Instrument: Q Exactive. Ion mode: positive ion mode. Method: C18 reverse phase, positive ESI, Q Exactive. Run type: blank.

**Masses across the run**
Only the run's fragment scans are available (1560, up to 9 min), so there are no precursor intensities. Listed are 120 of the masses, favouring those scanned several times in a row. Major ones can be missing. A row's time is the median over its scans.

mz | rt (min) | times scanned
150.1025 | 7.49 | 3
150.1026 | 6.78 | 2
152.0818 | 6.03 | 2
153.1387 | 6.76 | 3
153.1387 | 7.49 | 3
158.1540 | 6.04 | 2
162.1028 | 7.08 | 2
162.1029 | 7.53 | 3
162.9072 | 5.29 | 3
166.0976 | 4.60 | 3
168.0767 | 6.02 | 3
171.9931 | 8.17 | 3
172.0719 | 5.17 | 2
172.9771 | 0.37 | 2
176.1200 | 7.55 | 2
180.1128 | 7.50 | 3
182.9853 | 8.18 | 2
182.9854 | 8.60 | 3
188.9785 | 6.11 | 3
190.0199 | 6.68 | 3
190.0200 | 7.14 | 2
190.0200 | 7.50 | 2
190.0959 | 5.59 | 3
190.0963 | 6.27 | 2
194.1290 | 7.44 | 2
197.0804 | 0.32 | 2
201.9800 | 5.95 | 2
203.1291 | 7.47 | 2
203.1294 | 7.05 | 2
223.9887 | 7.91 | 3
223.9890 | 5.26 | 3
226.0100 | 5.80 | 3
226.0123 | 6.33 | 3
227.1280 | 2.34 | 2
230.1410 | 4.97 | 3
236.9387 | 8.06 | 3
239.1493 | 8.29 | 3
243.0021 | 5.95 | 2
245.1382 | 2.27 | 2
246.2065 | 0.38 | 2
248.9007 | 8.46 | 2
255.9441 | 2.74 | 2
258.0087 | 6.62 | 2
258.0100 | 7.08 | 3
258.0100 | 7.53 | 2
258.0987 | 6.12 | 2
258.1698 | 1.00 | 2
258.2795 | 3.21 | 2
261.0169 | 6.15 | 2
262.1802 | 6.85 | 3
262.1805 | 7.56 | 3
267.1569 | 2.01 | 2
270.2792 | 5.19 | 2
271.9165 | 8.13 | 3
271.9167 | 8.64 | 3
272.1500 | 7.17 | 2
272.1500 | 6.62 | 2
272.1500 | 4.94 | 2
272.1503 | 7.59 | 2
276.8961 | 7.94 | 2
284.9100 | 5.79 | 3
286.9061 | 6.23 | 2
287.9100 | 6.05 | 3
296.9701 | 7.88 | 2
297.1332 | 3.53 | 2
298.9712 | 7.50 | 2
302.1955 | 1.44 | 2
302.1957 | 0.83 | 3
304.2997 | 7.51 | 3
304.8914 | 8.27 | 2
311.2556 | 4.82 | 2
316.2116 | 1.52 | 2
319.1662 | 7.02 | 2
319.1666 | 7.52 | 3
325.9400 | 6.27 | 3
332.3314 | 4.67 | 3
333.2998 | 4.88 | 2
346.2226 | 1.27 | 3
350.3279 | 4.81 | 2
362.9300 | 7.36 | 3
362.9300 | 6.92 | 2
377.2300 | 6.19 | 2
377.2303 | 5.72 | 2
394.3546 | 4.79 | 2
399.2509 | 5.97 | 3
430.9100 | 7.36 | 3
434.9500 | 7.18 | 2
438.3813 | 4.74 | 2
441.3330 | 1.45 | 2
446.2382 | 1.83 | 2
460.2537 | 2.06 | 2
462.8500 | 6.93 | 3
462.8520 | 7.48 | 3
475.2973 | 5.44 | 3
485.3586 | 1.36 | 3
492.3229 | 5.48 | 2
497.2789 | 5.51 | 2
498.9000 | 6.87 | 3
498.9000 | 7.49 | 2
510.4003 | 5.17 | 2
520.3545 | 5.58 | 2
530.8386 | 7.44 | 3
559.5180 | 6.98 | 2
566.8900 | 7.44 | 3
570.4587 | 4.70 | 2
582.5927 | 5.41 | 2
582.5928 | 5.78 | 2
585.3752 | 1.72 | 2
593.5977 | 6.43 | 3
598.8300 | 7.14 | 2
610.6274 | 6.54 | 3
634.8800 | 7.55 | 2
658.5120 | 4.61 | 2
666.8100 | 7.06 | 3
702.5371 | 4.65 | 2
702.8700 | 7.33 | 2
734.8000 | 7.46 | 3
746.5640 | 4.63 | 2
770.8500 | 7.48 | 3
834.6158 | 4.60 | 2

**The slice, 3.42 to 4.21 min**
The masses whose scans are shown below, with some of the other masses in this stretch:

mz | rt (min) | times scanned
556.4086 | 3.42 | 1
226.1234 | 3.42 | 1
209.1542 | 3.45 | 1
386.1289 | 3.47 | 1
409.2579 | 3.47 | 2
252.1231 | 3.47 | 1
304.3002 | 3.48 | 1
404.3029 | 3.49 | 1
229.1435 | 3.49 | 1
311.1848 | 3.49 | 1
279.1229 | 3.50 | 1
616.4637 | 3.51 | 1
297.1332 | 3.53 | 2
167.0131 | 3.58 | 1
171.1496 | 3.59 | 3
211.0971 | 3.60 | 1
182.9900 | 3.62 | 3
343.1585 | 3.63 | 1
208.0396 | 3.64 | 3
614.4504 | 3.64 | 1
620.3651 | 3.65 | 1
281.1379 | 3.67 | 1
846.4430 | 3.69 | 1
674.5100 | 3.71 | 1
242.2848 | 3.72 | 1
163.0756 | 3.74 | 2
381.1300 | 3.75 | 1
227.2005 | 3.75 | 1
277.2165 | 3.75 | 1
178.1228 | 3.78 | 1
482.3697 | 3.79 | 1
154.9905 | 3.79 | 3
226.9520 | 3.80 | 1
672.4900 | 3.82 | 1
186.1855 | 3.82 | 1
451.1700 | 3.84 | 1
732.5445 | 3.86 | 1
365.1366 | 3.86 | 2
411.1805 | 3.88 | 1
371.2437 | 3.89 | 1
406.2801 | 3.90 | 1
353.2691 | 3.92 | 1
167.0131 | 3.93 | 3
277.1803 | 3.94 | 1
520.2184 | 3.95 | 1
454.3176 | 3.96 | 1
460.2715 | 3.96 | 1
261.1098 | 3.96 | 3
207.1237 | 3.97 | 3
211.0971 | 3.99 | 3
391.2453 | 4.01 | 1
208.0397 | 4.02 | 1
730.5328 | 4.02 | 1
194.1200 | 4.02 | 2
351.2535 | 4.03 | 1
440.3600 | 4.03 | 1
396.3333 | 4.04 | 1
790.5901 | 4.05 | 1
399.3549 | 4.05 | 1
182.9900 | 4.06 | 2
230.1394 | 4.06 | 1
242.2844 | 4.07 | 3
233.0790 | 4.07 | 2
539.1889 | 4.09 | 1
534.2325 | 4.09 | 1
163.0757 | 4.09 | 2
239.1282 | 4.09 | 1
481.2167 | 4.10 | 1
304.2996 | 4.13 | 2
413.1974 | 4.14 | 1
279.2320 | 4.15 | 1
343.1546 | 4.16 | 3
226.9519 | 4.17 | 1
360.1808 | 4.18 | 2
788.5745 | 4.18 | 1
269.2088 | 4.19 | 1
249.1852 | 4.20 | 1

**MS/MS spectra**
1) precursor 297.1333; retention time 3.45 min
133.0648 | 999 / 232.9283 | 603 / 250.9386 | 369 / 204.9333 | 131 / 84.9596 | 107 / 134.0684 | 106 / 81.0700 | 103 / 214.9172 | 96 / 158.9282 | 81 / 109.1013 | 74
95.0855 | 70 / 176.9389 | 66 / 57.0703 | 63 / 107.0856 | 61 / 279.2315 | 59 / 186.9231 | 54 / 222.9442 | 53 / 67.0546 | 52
Likely formula C15H20O6 ([M+H]+, ion C15H21O6+). Much of the strong signal is not assigned to this ion.

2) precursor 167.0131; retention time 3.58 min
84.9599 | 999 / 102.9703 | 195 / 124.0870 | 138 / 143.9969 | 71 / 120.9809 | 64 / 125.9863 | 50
Reads as inorganic or metal-containing ion. (p = 0.80)

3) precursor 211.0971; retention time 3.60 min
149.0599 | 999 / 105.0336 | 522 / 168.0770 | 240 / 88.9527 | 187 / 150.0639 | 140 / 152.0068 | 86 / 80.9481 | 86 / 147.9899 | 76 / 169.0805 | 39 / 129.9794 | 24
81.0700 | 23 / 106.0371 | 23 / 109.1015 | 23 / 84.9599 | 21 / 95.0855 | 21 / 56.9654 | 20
Tentatively 2-(2-Hydroxyethoxy)ethyl benzoate, O=C(OCCOCCO)c1ccccc1 (C11H14O4, [M+H]+). (p = 0.56). Likely class: Benzene and substituted derivatives.
Ranked candidates for C11H14O4 [M+H]+: 56% 2-(2-Hydroxyethoxy)ethyl benzoate, O=C(OCCOCCO)c1ccccc1 | 44% not listed
Peak formulas, by exact mass: 105.0336 C7H5O+ loss of C4H10O3 | 149.0599 C9H9O2+ loss of C2H6O2

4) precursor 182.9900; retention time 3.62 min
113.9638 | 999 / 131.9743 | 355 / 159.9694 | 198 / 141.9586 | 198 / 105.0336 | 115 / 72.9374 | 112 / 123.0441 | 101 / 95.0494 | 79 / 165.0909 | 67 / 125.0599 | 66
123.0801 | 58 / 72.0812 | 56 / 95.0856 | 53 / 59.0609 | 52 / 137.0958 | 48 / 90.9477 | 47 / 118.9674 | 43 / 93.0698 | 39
Reads as inorganic or metal-containing ion. This scan alone may not settle the call. (p = 0.78)

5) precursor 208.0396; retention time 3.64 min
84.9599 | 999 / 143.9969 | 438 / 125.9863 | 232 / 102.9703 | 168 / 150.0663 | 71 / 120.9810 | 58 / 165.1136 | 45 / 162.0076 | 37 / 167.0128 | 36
Probably not a sample metabolite as such: calcium adduct ion, CaC7H10N3O2+. (p = 0.80)

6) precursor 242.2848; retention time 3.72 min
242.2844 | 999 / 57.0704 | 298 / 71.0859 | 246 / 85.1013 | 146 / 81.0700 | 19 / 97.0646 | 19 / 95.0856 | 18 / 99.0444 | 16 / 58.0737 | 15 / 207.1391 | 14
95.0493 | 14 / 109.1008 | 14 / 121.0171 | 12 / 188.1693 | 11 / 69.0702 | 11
Composition C16H36N+; not identified further. (p = 1.00). Likely class: Organonitrogen compounds.
Peak formulas, by exact mass: 57.0704 C4H9+ loss of C12H27N | 71.0859 C5H11+ loss of C11H25N | 85.1013 C6H13+ loss of C10H23N | 242.2844 C16H36N+ precursor

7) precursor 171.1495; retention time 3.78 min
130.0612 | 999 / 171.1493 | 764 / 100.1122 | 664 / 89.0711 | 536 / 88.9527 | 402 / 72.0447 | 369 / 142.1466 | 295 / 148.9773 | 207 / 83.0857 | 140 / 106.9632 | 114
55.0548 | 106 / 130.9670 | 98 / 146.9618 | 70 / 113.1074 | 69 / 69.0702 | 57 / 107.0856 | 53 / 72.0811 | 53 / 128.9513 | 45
Likely formula C9H18N2O ([M+H]+, ion C9H19N2O+). (p = 0.80).
Ranked candidates for C9H18N2O [M+H]+: 25% 2-amino-N-cyclohexylpropanamide, CC(N)C(=O)NC1CCCCC1 | 12% 1-Cyclohexyl-3-ethylurea, CCNC(=O)NC1CCCCC1 | 63% not listed
Peak formulas, by exact mass: 55.0548 C4H7+ loss of C5H12N2O | 69.0702 C5H9+ loss of C4H10N2O | 72.0447 C3H6NO+ loss of C6H13N | 72.0811 C4H10N+ loss of C5H9NO | 83.0857 C6H11+ loss of C3H8N2O | 89.0711 C3H9N2O+ loss of C6H10 | 100.1122 C6H14N+ loss of C3H5NO | 107.0856 C8H11+ | 113.1074 C6H13N2+ loss of C3H6O | 171.1493 C9H19N2O+ precursor

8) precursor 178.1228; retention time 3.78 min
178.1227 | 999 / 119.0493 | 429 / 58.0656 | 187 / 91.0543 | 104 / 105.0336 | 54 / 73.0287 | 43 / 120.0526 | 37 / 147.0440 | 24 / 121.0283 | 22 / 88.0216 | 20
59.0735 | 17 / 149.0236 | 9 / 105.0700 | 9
Composition C11H16NO+; not identified further. (p = 1.00).
Ranked candidates for C11H16NO [M]+: 16% (2-formylphenyl)methyl-trimethylazanium, C[N+](C)(C)Cc1ccccc1C=O | 9% trimethyl(phenacyl)azanium, C[N+](C)(C)CC(=O)c1ccccc1 | 6% (3-formylphenyl)methyl-trimethylazanium, C[N+](C)(C)Cc1cccc(C=O)c1 | 69% not listed
Peak formulas, by exact mass: 58.0656 C3H8N+ loss of C8H8O | 91.0543 C7H7+ loss of C4H9NO | 105.0336 C7H5O+ loss of C4H11N | 119.0493 C8H7O+ loss of C3H9N | 178.1227 C11H16NO+ precursor

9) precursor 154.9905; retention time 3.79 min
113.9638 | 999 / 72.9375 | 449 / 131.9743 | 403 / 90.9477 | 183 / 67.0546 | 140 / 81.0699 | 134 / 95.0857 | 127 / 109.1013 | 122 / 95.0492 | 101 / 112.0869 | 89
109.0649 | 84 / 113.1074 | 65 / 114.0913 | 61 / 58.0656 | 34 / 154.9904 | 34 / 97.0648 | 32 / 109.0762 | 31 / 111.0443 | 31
Probably not a sample metabolite as such: iron adduct ion, FeC4H7N2O+. (p = 0.96)

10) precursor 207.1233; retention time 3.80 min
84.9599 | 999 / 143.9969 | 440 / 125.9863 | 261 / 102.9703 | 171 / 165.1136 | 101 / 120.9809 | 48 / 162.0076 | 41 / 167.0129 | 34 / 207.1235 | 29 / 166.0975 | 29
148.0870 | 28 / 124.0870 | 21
Best ion formula, uncertain: C10H15N4O+. The call may need more than this one scan. Much of the strong signal is not assigned to this ion.

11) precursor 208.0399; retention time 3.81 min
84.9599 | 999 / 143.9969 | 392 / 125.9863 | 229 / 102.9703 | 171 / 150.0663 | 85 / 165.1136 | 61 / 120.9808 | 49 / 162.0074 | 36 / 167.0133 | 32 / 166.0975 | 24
Probably not a sample metabolite as such: calcium adduct ion, CaC7H10N3O2+. (p = 0.80)

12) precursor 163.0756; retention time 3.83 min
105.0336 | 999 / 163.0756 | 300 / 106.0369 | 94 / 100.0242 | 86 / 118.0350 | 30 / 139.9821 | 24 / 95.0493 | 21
Composition C10H11O2+; not identified further. May be an in-source fragment. (p = 1.00).
Peak formulas, by exact mass: 105.0336 C7H5O+ loss of C3H6O | 163.0756 C10H11O2+ precursor

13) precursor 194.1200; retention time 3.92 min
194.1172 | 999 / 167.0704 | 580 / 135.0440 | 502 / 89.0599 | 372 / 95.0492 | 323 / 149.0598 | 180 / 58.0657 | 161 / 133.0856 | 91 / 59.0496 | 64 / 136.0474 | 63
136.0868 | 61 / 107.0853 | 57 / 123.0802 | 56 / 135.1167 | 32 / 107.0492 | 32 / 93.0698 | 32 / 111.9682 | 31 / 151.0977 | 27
Likely formula C11H15NO2 ([M+H]+, ion C11H16NO2+). (p = 0.86).
Peak formulas, by exact mass: 58.0657 C3H8N+ loss of C8H8O2 | 59.0496 C3H7O+ loss of C8H9NO | 93.0698 C7H9+ loss of C4H7NO2 | 95.0492 C6H7O+ loss of C5H9NO | 107.0492 C7H7O+ loss of C4H9NO | 107.0853 C8H11+ loss of C3H5NO2 | 123.0802 C8H11O+ loss of C3H5NO | 135.0440 C8H7O2+ loss of C3H9N | 135.1167 C10H15+ loss of CHNO2 | 149.0598 C9H9O2+ loss of C2H7N | 194.1172 C11H16NO2+ precursor

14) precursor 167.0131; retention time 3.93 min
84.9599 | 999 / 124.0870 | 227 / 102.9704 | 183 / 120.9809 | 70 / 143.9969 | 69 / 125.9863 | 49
Probably not a sample metabolite as such: calcium adduct ion, CaC5H7N2O2+. (p = 0.89)

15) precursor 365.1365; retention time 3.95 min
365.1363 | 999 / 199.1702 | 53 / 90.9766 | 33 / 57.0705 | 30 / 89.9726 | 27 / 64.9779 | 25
Best ion formula, uncertain: C20H22NaO5+. Another ion of the same compound would help confirm this.

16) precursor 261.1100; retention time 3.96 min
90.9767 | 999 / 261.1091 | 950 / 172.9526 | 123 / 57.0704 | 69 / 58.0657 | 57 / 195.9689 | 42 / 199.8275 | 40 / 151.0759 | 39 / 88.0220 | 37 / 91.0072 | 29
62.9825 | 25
Reads as inorganic or metal-containing ion. (p = 0.80)

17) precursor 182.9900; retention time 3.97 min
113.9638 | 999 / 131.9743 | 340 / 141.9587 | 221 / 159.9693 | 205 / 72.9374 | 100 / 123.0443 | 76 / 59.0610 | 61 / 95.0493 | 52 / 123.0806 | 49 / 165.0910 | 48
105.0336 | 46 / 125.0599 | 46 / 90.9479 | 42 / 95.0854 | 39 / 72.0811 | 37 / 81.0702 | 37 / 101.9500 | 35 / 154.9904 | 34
Reads as inorganic or metal-containing ion. This scan alone may not settle the call. (p = 0.78)

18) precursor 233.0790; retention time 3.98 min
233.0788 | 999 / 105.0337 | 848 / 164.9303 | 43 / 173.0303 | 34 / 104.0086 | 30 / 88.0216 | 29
Best ion formula, uncertain: C11H14NaO4+. (p = 0.52).
Ranked candidates for C11H14O4 [M+Na]+: 15% 2-(2-Hydroxyethoxy)ethyl benzoate, O=C(OCCOCCO)c1ccccc1 | 85% not listed
Peak formulas, by exact mass: 105.0337 C7H5O+ loss of C4H9NaO3 | 233.0788 C11H14NaO4+ precursor

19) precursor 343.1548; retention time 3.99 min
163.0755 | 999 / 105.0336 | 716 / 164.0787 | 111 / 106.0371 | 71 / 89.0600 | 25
Tentatively Di(propylene glycol) dibenzoate, CC(COCC(C)OC(=O)c1ccccc1)OC(=O)c1ccccc1 (C20H22O5, [M+H]+). (p = 0.61). Likely class: Benzene and substituted derivatives.
Ranked candidates for C20H22O5 [M+H]+: 61% Di(propylene glycol) dibenzoate, CC(COCC(C)OC(=O)c1ccccc1)OC(=O)c1ccccc1 | 11% 2-(2-benzoyloxypropoxy)propyl benzoate, CC(COC(=O)c1ccccc1)OCC(C)OC(=O)c1ccccc1 | 10% 3-(3-benzoyloxypropoxy)propyl benzoate, O=C(OCCCOCCCOC(=O)c1ccccc1)c1ccccc1 | 9% 2-(1-benzoyloxypropan-2-yloxy)propyl benzoate, CC(COC(=O)c1ccccc1)OC(C)COC(=O)c1ccccc1 | 9% not listed
Peak formulas, by exact mass: 105.0336 C7H5O+ | 163.0755 C10H11O2+ loss of C10H12O3

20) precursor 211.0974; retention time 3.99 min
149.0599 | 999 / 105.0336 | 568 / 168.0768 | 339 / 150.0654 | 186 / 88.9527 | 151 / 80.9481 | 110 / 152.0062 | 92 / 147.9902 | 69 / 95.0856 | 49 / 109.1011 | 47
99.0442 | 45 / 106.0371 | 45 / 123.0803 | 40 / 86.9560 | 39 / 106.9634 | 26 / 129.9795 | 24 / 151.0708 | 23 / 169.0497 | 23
Tentatively 2-(2-Hydroxyethoxy)ethyl benzoate, O=C(OCCOCCO)c1ccccc1 (C11H14O4, [M+H]+). (p = 0.56). Likely class: Benzene and substituted derivatives.
Ranked candidates for C11H14O4 [M+H]+: 56% 2-(2-Hydroxyethoxy)ethyl benzoate, O=C(OCCOCCO)c1ccccc1 | 44% not listed
Peak formulas, by exact mass: 95.0856 C7H11+ loss of C4H4O4 | 99.0442 C5H7O2+ loss of C6H8O2 | 105.0336 C7H5O+ loss of C4H10O3 | 109.1011 C8H13+ loss of C3H2O4 | 149.0599 C9H9O2+ loss of C2H6O2

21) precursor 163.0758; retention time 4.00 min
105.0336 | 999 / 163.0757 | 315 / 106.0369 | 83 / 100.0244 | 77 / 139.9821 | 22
Composition C10H11O2+; not identified further. May be an in-source fragment. (p = 1.00).
Peak formulas, by exact mass: 105.0336 C7H5O+ loss of C3H6O | 163.0757 C10H11O2+ precursor

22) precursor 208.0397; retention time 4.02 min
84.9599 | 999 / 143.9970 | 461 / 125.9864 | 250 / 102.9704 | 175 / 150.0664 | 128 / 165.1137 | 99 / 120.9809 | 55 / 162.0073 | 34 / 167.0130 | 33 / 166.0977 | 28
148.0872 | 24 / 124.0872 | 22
Probably not a sample metabolite as such: calcium adduct ion, CaC7H10N3O2+. (p = 0.80)

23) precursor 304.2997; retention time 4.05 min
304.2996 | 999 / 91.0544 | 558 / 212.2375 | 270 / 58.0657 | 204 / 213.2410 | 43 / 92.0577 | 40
[M]+ of C21H38N; a weak lead is Benzododecinium, CCCCCCCCCCCC[N+](C)(C)Cc1ccccc1 or something close to it. (p = 0.55). Likely class: Benzene and substituted derivatives.
Peak formulas, by exact mass: 58.0657 C3H8N+ | 91.0544 C7H7+ | 212.2375 C14H30N+ loss of C7H8 | 304.2996 C21H38N+ precursor

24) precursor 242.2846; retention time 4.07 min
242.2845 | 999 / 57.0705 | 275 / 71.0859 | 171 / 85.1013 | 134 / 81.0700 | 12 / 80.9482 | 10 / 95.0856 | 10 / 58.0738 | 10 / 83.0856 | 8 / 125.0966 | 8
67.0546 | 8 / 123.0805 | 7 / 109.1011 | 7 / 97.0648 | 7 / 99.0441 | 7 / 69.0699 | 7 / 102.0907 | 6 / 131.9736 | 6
Composition C16H36N+; not identified further. (p = 1.00). Likely class: Organonitrogen compounds.
Peak formulas, by exact mass: 57.0705 C4H9+ loss of C12H27N | 71.0859 C5H11+ loss of C11H25N | 85.1013 C6H13+ loss of C10H23N | 242.2845 C16H36N+ precursor

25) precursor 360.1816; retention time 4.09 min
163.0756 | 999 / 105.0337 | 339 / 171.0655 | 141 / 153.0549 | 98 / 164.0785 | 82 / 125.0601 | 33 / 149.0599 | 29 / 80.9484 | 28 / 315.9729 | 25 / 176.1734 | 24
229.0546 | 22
Tentatively Di(propylene glycol) dibenzoate, CC(COCC(C)OC(=O)c1ccccc1)OC(=O)c1ccccc1 (C20H22O5, [M+NH4]+). (p = 0.61). Likely class: Benzene and substituted derivatives.
Ranked candidates for C20H22O5 [M+NH4]+: 61% Di(propylene glycol) dibenzoate, CC(COCC(C)OC(=O)c1ccccc1)OC(=O)c1ccccc1 | 14% 2-(2-benzoyloxypropoxy)propyl benzoate, CC(COC(=O)c1ccccc1)OCC(C)OC(=O)c1ccccc1 | 6% 2-(1-benzoyloxypropan-2-yloxy)propyl benzoate, CC(COC(=O)c1ccccc1)OC(C)COC(=O)c1ccccc1 | 4% 3-(3-benzoyloxypropoxy)propyl benzoate, O=C(OCCCOCCCOC(=O)c1ccccc1)c1ccccc1 | 15% not listed
Peak formulas, by exact mass: 105.0337 C7H5O+ | 153.0549 C8H9O3+ | 163.0756 C10H11O2+ loss of C10H15NO3 | 171.0655 C8H11O4+ loss of C12H15NO

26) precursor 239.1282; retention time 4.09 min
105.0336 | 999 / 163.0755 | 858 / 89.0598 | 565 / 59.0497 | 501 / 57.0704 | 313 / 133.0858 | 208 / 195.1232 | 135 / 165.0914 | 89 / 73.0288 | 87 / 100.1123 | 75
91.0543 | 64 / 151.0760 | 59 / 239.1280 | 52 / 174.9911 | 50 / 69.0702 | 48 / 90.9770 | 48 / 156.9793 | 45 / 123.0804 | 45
Likely formula C13H18O4 ([M+H]+, ion C13H19O4+). (p = 0.93).
Ranked candidates for C13H18O4 [M+H]+: 14% 2-[2-(2-methoxyethoxy)ethoxy]-1-phenylethanone, COCCOCCOCC(=O)c1ccccc1 | 9% 1-(2-hydroxypropoxy)propan-2-yl benzoate, CC(O)COCC(C)OC(=O)c1ccccc1 | 77% not listed
Peak formulas, by exact mass: 57.0704 C4H9+ loss of C9H10O4 | 59.0497 C3H7O+ loss of C10H12O3 | 69.0702 C5H9+ loss of C8H10O4 | 73.0288 C3H5O2+ loss of C10H14O2 | 89.0598 C4H9O2+ loss of C9H10O2 | 91.0543 C7H7+ loss of C6H12O4 | 105.0336 C7H5O+ loss of C6H14O3 | 123.0804 C8H11O+ loss of C5H8O3 | 133.0858 C6H13O3+ loss of C7H6O | 151.0760 C9H11O2+ loss of C4H8O2 | 163.0755 C10H11O2+ loss of C3H8O2 | 165.0914 C10H13O2+ loss of C3H6O2 | 239.1280 C13H19O4+ precursor

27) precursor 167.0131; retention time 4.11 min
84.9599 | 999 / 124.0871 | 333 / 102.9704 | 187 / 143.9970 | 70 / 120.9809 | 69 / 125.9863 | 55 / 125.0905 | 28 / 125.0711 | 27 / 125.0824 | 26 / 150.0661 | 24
Probably not a sample metabolite as such: calcium adduct ion, CaC5H7N2O2+. (p = 0.89)

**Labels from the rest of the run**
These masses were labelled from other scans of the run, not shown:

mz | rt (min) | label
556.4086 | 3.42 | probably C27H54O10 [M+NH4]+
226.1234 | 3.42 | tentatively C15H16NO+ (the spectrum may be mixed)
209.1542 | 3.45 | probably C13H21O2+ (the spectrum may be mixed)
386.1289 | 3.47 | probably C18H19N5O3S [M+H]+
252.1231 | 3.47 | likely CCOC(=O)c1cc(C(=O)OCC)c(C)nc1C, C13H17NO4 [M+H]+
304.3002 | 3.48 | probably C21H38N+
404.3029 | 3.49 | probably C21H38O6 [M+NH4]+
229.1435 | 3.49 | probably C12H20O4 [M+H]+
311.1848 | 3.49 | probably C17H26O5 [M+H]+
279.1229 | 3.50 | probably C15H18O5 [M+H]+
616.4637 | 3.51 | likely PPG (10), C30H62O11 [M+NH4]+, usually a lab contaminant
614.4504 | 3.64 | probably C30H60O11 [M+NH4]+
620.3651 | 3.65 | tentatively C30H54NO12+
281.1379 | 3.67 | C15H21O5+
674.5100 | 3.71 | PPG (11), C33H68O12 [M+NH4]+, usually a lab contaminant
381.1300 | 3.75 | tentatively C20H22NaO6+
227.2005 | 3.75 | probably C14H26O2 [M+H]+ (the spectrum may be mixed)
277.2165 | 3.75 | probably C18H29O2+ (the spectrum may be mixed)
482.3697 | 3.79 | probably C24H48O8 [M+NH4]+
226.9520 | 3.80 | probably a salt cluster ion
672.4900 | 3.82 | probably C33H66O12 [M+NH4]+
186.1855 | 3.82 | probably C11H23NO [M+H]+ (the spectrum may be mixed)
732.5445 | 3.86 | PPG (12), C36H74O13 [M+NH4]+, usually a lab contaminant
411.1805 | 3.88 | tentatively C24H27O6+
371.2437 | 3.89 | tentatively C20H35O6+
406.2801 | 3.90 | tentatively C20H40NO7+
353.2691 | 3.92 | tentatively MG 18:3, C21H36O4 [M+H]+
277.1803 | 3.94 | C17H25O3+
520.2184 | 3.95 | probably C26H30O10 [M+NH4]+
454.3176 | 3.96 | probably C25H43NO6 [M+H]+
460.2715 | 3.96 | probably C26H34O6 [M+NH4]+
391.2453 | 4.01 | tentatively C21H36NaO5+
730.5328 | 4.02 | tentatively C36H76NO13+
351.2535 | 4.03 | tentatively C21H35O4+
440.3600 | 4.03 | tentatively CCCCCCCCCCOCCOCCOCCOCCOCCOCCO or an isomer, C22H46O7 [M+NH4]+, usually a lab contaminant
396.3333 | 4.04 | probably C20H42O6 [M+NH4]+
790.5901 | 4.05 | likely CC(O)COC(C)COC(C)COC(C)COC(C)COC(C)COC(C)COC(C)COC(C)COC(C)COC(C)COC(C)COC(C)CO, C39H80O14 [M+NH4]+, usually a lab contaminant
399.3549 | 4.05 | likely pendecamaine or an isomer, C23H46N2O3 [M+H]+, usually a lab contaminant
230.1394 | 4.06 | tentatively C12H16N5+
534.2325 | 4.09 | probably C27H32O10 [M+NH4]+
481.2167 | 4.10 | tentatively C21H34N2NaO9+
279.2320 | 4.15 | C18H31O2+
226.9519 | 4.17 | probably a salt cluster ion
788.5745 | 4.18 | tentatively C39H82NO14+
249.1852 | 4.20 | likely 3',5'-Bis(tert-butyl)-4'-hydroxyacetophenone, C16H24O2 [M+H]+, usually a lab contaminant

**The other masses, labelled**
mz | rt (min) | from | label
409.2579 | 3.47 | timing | probably [M+Na]+ of the molecule that gives 404.3029 (C21H38O6)
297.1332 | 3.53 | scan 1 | probably C15H20O6 [M+H]+ (the spectrum may be mixed)
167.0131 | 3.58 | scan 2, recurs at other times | probably an inorganic or metal-containing ion (perhaps background, or a peak's tail)
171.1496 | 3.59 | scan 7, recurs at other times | probably C9H18N2O [M+H]+ (perhaps background, or a peak's tail)
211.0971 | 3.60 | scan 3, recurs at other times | tentatively 2-(2-Hydroxyethoxy)ethyl benzoate, C11H14O4 [M+H]+, usually a lab contaminant (perhaps background, or a peak's tail)
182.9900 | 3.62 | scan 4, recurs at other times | probably an inorganic or metal-containing ion (perhaps background, or a peak's tail)
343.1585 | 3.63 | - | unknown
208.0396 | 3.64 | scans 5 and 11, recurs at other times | probably a calcium adduct ion (perhaps background, or a peak's tail)
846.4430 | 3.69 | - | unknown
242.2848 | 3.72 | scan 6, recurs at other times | C16H36N+ (perhaps background, or a peak's tail)
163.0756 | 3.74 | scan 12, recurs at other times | C10H11O2+ (perhaps background, or a peak's tail)
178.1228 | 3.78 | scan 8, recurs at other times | C11H16NO+ (perhaps background, or a peak's tail)
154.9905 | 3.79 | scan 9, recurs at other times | probably an iron adduct ion (perhaps background, or a peak's tail)
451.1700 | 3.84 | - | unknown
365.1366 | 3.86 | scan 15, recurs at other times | tentatively C20H22NaO5+ (perhaps background, or a peak's tail)
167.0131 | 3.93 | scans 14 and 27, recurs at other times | probably a calcium adduct ion (perhaps background, or a peak's tail)
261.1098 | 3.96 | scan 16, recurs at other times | probably an inorganic or metal-containing ion (perhaps background, or a peak's tail)
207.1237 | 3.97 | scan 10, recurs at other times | tentatively C10H15N4O+ (the spectrum may be mixed) (perhaps background, or a peak's tail)
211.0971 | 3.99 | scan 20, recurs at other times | tentatively 2-(2-Hydroxyethoxy)ethyl benzoate, C11H14O4 [M+H]+, usually a lab contaminant (perhaps background, or a peak's tail)
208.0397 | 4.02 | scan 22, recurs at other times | probably a calcium adduct ion (perhaps background, or a peak's tail)
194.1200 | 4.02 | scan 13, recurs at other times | probably C11H15NO2 [M+H]+ (perhaps background, or a peak's tail)
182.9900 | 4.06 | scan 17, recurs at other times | probably an inorganic or metal-containing ion (perhaps background, or a peak's tail)
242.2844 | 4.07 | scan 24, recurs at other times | C16H36N+ (perhaps background, or a peak's tail)
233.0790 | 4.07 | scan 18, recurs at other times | tentatively C11H14NaO4+ (perhaps background, or a peak's tail)
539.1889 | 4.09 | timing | probably [M+Na]+ of the molecule that gives 534.2325 (C27H32O10)
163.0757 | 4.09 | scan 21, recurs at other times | C10H11O2+ (perhaps background, or a peak's tail)
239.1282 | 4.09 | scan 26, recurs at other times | probably C13H18O4 [M+H]+ (perhaps background, or a peak's tail)
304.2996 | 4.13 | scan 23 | tentatively Benzododecinium or an isomer, C21H38N [M]+, usually a lab contaminant
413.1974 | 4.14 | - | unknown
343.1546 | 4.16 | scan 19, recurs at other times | tentatively Di(propylene glycol) dibenzoate, C20H22O5 [M+H]+, usually a lab contaminant (perhaps background, or a peak's tail)
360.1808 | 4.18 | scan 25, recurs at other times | tentatively Di(propylene glycol) dibenzoate, C20H22O5 [M+NH4]+, usually a lab contaminant (perhaps background, or a peak's tail)
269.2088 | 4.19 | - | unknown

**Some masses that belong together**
- At 3.49 min, 2 masses probably come from one molecule, C21H38O6: 404.3029 [M+NH4]+ and 409.2579 [M+Na]+.
- At 4.09 min, 2 masses probably come from one molecule, C27H32O10: 534.2325 [M+NH4]+ and 539.1889 [M+Na]+.